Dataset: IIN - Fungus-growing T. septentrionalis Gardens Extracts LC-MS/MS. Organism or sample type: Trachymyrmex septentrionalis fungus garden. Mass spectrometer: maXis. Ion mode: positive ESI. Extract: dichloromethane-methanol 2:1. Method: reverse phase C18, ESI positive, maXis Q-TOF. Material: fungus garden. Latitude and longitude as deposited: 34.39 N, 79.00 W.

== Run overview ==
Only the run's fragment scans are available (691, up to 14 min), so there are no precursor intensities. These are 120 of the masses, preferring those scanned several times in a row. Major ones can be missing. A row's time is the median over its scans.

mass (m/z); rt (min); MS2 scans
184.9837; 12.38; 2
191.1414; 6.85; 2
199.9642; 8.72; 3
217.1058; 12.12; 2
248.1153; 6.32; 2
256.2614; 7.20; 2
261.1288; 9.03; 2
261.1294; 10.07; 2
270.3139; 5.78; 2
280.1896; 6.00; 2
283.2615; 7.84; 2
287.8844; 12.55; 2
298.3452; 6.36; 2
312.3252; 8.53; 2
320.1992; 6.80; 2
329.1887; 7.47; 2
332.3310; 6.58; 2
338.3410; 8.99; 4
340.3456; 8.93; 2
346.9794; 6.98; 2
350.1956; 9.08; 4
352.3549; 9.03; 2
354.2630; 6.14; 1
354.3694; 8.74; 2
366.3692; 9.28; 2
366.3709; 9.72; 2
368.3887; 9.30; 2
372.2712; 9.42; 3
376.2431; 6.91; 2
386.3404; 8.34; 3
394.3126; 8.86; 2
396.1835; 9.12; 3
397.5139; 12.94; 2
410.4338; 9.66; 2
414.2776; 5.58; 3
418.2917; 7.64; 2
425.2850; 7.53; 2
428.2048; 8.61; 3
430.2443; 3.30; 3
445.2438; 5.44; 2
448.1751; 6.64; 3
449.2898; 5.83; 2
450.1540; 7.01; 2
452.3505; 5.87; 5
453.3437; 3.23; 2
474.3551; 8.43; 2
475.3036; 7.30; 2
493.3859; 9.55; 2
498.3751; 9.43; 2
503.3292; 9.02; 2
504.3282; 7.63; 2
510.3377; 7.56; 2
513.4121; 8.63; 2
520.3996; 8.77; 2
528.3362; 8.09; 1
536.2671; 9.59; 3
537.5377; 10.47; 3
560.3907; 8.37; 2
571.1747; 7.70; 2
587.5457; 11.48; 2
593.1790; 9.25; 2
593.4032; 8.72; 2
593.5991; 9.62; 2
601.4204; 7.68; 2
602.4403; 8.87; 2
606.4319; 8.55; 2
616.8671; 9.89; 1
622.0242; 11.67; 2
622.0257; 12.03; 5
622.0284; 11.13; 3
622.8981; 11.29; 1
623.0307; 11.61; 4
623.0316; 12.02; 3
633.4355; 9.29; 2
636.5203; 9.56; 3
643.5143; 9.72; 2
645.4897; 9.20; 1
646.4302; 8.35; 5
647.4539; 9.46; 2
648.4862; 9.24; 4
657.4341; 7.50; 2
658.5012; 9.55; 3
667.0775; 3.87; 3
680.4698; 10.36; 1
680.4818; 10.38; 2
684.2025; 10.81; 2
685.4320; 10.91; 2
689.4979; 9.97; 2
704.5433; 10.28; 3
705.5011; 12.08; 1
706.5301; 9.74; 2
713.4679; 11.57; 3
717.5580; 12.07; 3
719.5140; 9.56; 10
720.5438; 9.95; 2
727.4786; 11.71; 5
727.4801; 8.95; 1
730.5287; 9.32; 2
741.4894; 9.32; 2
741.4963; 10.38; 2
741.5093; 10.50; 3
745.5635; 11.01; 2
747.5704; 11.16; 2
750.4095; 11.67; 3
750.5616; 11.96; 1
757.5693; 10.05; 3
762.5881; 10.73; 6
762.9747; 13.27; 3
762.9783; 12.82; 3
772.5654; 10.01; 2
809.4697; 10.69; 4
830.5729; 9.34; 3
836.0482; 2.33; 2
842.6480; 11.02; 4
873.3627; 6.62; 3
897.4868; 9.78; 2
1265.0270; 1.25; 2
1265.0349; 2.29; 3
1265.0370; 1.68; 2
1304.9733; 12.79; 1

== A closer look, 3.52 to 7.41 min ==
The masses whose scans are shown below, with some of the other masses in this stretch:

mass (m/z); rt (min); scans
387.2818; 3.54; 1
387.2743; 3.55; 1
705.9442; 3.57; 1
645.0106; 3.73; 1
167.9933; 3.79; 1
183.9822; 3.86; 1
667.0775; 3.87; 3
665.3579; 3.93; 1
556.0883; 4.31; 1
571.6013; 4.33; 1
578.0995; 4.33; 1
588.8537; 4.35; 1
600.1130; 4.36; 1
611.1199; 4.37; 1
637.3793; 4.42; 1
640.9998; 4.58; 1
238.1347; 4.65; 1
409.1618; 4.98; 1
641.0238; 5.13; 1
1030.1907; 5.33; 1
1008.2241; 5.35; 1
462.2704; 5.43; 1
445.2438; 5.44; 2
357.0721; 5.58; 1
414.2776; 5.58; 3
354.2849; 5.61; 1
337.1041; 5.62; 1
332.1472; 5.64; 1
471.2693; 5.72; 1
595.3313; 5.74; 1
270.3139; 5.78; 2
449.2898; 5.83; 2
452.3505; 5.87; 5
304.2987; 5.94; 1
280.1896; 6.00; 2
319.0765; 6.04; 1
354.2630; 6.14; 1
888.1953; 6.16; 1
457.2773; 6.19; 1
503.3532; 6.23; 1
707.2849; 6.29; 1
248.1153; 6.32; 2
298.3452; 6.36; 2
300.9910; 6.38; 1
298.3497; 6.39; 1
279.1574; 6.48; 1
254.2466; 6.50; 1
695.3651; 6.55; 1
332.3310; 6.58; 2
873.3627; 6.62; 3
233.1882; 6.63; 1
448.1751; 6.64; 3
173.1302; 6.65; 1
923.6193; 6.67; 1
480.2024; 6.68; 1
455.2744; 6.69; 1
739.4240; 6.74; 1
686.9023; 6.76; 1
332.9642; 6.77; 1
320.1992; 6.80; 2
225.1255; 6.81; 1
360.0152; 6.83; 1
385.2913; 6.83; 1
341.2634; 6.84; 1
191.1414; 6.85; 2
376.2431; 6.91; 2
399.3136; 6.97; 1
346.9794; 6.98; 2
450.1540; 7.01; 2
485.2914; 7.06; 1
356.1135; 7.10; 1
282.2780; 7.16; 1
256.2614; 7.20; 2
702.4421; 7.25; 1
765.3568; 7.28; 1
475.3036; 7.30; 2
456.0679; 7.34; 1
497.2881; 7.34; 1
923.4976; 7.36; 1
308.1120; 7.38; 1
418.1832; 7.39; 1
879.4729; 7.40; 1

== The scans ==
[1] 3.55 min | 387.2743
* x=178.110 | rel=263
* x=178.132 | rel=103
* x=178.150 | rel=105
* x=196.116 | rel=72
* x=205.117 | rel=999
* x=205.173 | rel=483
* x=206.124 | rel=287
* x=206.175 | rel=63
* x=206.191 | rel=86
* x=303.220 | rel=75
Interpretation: Best ion formula, uncertain: C20H36N4NaO2+. This scan alone may not settle the call. Estimated probability 0.75.
Peak assignments: m/z 206.191 C14H24N+ | m/z 206.124 C9H17N3NaO+ | m/z 178.132 C8H17N3Na+

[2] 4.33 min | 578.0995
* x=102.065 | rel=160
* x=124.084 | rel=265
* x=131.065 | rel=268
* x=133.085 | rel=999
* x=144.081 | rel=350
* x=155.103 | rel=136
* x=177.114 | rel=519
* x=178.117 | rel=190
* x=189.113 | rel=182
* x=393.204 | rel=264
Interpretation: By mass alone: 144.081 C10H10N+.

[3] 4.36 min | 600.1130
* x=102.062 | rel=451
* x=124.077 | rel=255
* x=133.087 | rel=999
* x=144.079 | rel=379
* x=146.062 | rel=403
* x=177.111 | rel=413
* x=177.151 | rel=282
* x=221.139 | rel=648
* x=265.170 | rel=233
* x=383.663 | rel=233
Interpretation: By mass alone: 124.077 C7H10NO+.

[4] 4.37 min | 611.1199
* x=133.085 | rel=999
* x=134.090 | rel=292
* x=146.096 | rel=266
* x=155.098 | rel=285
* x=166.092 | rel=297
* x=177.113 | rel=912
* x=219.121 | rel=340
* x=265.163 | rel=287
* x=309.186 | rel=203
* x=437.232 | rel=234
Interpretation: By mass alone: 146.096 C10H12N+.

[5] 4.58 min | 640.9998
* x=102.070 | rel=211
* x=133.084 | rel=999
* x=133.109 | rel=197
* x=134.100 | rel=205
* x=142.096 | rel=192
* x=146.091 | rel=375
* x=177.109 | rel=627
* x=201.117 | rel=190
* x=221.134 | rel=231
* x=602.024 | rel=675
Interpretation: By mass alone: 146.091 C5H12N3O2+.

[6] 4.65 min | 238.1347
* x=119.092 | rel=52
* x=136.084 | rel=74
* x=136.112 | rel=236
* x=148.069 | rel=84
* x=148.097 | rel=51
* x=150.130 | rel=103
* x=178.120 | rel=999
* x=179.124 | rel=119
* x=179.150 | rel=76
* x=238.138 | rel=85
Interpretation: By mass alone: 136.112 C9H14N+.

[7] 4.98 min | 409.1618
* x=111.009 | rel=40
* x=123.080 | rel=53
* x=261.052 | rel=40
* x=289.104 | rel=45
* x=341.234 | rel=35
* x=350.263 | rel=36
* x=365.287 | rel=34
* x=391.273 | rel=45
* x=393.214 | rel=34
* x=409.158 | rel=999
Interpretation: Best ion formula, uncertain: C22H26NaO6+.

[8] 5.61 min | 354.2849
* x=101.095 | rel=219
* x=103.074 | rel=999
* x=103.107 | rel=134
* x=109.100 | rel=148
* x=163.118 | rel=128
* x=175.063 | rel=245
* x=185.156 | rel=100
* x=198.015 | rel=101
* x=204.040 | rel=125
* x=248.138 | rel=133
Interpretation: No confident match or formula.

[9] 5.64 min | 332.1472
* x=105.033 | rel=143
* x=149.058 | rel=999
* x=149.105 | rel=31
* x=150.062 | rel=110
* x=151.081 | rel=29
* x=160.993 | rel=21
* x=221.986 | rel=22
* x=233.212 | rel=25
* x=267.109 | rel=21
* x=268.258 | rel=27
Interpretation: Best ion formula, uncertain: C18H22NO5+. Another ion of the same compound would help confirm this. Much of the strong signal is not assigned to this ion.

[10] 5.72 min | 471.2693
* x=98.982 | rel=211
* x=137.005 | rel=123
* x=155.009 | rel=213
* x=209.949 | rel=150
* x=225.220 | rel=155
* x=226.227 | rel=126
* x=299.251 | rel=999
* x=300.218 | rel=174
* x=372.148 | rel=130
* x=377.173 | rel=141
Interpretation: A weak lead: LPG 15:0, C21H43O9P, [M+H]+.

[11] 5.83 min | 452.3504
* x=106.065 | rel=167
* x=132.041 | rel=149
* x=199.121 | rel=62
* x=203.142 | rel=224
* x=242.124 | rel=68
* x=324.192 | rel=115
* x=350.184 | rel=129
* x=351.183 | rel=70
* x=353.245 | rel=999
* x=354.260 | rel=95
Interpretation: Best ion formula, uncertain: C30H46NO2+. This scan alone may not settle the call. Estimated probability 0.79.
Peak assignments: m/z 353.245 C24H33O2+ | m/z 203.142 C14H19O+ | m/z 106.065 C7H8N+

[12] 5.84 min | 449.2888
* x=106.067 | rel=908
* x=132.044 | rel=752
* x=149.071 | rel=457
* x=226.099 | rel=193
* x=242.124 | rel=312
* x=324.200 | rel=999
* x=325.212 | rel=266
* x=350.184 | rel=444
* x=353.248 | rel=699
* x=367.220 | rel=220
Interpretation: Best ion formula, uncertain: C27H37N4O2+. Estimated probability 0.58.
Structure candidates for C27H36N4O2 [M+H]+, most likely first: O=C(Nc1ccc(Cc2ccc(NC(=O)NC3CCCCC3)cc2)cc1)NC1CCCCC1: 0.43 | none of these: 0.57
Peak assignments: m/z 353.248 C24H33O2+ | m/z 350.184 C21H24N3O2+ | m/z 149.071 C8H9N2O+ | m/z 132.044 C8H6NO+

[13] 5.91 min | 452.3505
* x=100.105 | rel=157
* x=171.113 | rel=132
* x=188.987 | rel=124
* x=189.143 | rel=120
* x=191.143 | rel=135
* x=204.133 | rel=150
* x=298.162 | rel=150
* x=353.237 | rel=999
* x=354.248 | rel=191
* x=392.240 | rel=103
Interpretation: Best ion formula, uncertain: C30H46NO2+. This scan alone may not settle the call. Estimated probability 0.77.
Peak assignments: m/z 191.143 C13H19O+

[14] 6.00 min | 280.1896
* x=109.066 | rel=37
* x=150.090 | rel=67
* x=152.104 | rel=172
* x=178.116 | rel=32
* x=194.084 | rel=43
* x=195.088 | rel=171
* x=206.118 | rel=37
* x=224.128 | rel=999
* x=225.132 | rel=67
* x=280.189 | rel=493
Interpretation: Best ion formula, uncertain: C16H26NO3+. This scan alone may not settle the call. Estimated probability 0.90.
Structure candidates for C16H25NO3 [M+H]+, most likely first: Axomadol, COc1cccc(C2(O)CC(O)CCC2CN(C)C)c1: 0.11 | none of these: 0.89
Peak assignments: m/z 280.189 C16H26NO3+ precursor | m/z 224.128 C12H18NO3+ | m/z 150.090 C9H12NO+

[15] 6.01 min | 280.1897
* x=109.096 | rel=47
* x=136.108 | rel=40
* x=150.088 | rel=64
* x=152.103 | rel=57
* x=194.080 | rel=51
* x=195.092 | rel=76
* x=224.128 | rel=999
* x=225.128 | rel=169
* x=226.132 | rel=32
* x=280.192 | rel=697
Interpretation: Best ion formula, uncertain: C16H26NO3+. This scan alone may not settle the call. Estimated probability 0.90.
Structure candidates for C16H25NO3 [M+H]+, most likely first: Axomadol, COc1cccc(C2(O)CC(O)CCC2CN(C)C)c1: 0.11 | none of these: 0.89
Peak assignments: m/z 280.192 C16H26NO3+ precursor | m/z 224.128 C12H18NO3+ | m/z 194.080 C10H12NO3+

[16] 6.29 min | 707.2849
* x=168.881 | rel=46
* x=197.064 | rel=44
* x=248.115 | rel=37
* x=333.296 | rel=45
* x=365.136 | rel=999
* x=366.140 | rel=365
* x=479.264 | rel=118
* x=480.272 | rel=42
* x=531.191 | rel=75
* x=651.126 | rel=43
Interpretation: Tentatively Di(propylene glycol) dibenzoate, CC(COCC(C)OC(=O)c1ccccc1)OC(=O)c1ccccc1 or a related isomer (C20H22O5, [2M+Na]+). Another ion of the same compound would help confirm this. Estimated probability 0.61.
Peak assignments: m/z 197.064 C6H13O7+

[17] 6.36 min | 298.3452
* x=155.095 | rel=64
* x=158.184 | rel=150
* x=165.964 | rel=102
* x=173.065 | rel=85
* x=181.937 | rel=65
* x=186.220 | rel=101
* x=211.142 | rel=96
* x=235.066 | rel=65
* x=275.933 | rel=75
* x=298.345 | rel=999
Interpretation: The ion is C20H44N+. This scan alone may not settle the call.

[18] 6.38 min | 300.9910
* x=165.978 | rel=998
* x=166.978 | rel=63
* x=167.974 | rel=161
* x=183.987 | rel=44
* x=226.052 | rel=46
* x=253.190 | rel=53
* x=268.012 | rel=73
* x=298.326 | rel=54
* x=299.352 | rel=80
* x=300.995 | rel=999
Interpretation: Formula candidates: C10H6FN2O6S+ 0.52. The first would be C10H5FN2O6S as [M+H]+.

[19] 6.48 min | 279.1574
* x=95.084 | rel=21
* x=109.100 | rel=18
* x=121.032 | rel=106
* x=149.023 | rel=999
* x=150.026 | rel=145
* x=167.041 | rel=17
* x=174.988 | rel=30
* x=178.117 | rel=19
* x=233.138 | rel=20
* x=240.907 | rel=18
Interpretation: Likely formula C16H22O4 ([M+H]+, ion C16H23O4+). This scan alone may not settle the call. Estimated probability 0.85.
Structure candidates for C16H22O4 [M+H]+, most likely first: Octyl hydrogen phthalate, CCCCCCCCOC(=O)c1ccccc1C(=O)O: 0.13 | Diisobutyl phthalate, CC(C)COC(=O)c1ccccc1C(=O)OCC(C)C: 0.03 | Dibutyl phthalate, CCCCOC(=O)c1ccccc1C(=O)OCCCC: 0.03 | none of these: 0.81
Peak assignments: m/z 149.023 C8H5O3+

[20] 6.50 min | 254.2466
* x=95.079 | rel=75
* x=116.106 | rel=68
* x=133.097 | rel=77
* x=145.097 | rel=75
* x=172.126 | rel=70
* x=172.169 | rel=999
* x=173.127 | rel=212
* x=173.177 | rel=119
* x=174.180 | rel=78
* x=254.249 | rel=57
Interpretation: Likely formula C16H31NO ([M+H]+, ion C16H32NO+). This scan alone may not settle the call. Estimated probability 0.90.
Structure candidates for C16H31NO [M+H]+, most likely first: N-cyclohexyldecanamide, CCCCCCCCCC(=O)NC1CCCCC1: 0.23 | N-(3-methylcyclopentyl)decanamide, CCCCCCCCCC(=O)NC1CCC(C)C1: 0.05 | none of these: 0.72
Peak assignments: m/z 254.249 C16H32NO+ precursor | m/z 172.169 C10H22NO+ | m/z 116.106 C6H14NO+

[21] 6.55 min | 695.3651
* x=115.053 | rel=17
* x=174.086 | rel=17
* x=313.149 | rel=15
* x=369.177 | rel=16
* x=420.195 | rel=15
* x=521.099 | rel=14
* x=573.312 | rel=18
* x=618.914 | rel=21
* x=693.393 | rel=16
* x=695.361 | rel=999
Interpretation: Best ion formula, uncertain: C34H56NaO13+. Another ion of the same compound would help confirm this.

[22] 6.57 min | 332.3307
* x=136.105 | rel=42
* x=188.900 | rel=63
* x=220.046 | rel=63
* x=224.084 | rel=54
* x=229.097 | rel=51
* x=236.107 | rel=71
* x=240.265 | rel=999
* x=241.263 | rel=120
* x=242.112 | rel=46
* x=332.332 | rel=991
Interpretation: The ion is C23H42N+. Much of the strong signal is not assigned to this ion.

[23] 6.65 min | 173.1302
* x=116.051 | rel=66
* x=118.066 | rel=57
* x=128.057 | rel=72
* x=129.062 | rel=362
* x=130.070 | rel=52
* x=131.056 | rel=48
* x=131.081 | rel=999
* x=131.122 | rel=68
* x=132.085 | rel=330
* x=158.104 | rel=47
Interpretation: No annotation.

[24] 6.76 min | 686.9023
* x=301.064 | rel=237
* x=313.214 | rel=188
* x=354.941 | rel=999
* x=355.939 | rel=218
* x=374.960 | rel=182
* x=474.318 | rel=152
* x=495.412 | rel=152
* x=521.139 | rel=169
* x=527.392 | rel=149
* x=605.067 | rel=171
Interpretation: Reads as inorganic or metal-containing ion. This scan alone may not settle the call. Estimated probability 0.77.

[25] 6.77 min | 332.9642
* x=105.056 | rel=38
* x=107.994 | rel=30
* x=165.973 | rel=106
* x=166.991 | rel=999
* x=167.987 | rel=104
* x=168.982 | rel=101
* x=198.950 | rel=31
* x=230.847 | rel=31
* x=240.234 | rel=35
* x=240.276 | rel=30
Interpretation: Reads as inorganic or metal-containing ion. This scan alone may not settle the call. Estimated probability 0.77.

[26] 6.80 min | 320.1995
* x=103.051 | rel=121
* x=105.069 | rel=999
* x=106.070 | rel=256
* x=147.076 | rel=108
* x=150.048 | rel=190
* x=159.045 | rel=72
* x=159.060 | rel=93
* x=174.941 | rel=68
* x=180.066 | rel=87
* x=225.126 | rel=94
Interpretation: Best ion formula, uncertain: C22H26NO+. This scan alone may not settle the call. Estimated probability 0.81.
Peak assignments: m/z 225.126 C16H17O+ | m/z 105.069 C8H9+

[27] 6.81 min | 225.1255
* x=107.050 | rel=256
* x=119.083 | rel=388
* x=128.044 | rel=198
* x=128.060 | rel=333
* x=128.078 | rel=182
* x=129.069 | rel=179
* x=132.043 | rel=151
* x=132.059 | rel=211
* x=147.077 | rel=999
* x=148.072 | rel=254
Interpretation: The ion is C16H17O+. This scan alone may not settle the call. Much of the strong signal is not assigned to this ion.

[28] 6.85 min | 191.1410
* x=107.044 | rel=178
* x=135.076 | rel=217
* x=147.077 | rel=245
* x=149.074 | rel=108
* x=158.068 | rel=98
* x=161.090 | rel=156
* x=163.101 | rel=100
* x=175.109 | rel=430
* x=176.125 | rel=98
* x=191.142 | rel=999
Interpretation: The ion is C13H19O+. This scan alone may not settle the call. Much of the strong signal is not assigned to this ion.

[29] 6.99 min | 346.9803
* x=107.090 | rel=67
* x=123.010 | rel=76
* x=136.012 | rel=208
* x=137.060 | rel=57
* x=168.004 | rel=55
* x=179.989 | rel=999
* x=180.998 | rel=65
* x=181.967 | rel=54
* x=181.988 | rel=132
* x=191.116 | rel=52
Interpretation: Formula candidates: C10H7N2O10S+ 0.09.

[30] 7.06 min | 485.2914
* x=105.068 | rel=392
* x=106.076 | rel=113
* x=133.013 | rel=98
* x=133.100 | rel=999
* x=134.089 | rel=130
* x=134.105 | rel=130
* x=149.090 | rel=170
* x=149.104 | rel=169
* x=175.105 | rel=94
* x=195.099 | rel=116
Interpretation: Best ion formula, uncertain: C29H41O6+. This scan alone may not settle the call. Much of the strong signal is not assigned to this ion.

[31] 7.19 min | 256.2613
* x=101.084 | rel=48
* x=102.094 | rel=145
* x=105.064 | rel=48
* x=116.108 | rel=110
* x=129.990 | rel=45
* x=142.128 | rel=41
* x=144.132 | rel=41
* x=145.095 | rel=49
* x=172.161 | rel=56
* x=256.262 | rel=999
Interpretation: Best ion formula, uncertain: C16H34NO+. This scan alone may not settle the call.

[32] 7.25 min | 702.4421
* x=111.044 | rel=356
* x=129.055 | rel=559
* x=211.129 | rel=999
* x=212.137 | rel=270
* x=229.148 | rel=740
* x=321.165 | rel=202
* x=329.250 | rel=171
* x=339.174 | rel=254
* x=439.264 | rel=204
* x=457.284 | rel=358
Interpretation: Best ion formula, uncertain: C36H64NO12+. This scan alone may not settle the call. Estimated probability 0.76.
Peak assignments: m/z 339.174 C25H23O+ | m/z 321.165 C25H21+ | m/z 129.055 C6H9O3+ | m/z 111.044 C6H7O2+

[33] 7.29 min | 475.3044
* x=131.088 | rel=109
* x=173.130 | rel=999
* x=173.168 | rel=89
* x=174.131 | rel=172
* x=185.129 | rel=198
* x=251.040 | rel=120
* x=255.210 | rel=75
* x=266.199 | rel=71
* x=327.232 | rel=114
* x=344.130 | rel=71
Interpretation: Best ion formula, uncertain: C28H43O6+. This scan alone may not settle the call. Much of the strong signal is not assigned to this ion.

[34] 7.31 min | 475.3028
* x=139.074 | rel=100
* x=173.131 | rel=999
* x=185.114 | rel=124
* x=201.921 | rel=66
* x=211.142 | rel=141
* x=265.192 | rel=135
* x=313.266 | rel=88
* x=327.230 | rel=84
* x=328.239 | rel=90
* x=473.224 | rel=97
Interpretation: Best ion formula, uncertain: C28H43O6+. This scan alone may not settle the call. Estimated probability 0.76.
Peak assignments: m/z 327.230 C22H31O2+ | m/z 173.131 C13H17+ | m/z 139.074 C8H11O2+

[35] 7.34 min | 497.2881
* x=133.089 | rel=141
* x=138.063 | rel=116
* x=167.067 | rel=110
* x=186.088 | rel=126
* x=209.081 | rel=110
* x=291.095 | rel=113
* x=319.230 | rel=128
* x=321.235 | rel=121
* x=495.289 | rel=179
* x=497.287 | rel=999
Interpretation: Best ion formula, uncertain: C28H42NaO6+. Another ion of the same compound would help confirm this.

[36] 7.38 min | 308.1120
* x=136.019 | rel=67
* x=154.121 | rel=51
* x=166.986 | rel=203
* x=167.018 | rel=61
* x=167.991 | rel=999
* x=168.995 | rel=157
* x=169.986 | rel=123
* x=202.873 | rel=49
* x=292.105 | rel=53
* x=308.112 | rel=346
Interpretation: Reads as metal adduct ion. Estimated probability 0.52.

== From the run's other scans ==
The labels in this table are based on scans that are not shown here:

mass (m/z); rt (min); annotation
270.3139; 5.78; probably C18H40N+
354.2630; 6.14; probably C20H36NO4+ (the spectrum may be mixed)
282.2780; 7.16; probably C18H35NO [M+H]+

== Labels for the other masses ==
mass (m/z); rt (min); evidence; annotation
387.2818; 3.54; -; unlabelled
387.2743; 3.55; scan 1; tentatively C20H36N4NaO2+
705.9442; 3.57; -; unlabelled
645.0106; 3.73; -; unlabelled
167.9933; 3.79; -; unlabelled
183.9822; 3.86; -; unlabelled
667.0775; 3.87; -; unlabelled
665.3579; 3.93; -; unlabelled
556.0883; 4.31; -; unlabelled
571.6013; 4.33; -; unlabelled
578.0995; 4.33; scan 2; unlabelled
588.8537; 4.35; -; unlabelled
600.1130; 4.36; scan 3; unlabelled
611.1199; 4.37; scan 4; unlabelled
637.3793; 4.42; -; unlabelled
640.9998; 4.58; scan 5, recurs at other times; unlabelled (perhaps background, or a peak's tail)
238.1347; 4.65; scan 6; unlabelled
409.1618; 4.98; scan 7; tentatively C22H26NaO6+
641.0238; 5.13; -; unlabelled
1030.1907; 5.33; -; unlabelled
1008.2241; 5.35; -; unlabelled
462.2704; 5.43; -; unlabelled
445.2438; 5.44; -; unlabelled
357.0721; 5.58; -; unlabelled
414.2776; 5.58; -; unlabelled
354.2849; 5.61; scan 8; unlabelled
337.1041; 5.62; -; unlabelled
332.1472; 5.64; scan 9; tentatively C18H22NO5+ (the spectrum may be mixed)
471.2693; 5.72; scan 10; tentatively LPG 15:0, C21H43O9P [M+H]+
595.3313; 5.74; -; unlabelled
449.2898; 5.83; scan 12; tentatively C27H37N4O2+
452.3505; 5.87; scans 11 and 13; tentatively C30H46NO2+
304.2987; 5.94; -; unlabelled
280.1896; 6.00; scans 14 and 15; tentatively C16H26NO3+
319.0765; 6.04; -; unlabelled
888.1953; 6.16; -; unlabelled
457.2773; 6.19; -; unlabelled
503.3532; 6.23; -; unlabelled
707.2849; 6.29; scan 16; tentatively Di(propylene glycol) dibenzoate or an isomer, C20H22O5 [2M+Na]+, usually a lab contaminant
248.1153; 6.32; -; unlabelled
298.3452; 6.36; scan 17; probably C20H44N+
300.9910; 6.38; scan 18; unlabelled
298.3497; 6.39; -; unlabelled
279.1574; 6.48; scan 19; probably C16H22O4 [M+H]+
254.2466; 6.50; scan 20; probably C16H31NO [M+H]+
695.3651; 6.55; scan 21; tentatively C34H56NaO13+
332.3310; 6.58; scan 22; probably C23H42N+ (the spectrum may be mixed)
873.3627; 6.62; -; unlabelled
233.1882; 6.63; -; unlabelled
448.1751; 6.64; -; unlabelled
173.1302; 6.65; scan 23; unlabelled
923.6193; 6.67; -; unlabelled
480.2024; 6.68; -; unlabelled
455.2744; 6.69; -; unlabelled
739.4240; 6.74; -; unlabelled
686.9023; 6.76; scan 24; probably an inorganic or metal-containing ion
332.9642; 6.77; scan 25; probably an inorganic or metal-containing ion
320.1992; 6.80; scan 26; tentatively C22H26NO+
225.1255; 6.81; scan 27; probably C16H17O+ (the spectrum may be mixed)
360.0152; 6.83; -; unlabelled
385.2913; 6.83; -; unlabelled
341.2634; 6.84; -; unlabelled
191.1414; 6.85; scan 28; probably C13H19O+ (the spectrum may be mixed)
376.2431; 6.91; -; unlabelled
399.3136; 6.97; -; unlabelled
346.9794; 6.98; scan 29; unlabelled
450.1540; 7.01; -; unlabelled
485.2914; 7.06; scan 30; tentatively C29H41O6+ (the spectrum may be mixed)
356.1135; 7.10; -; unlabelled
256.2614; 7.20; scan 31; tentatively C16H34NO+
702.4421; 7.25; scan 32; tentatively C36H64NO12+
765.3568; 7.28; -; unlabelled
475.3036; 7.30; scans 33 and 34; tentatively C28H43O6+ (the spectrum may be mixed)
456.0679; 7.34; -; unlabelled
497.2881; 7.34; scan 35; tentatively C28H42NaO6+
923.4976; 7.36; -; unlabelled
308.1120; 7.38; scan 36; probably a metal adduct ion
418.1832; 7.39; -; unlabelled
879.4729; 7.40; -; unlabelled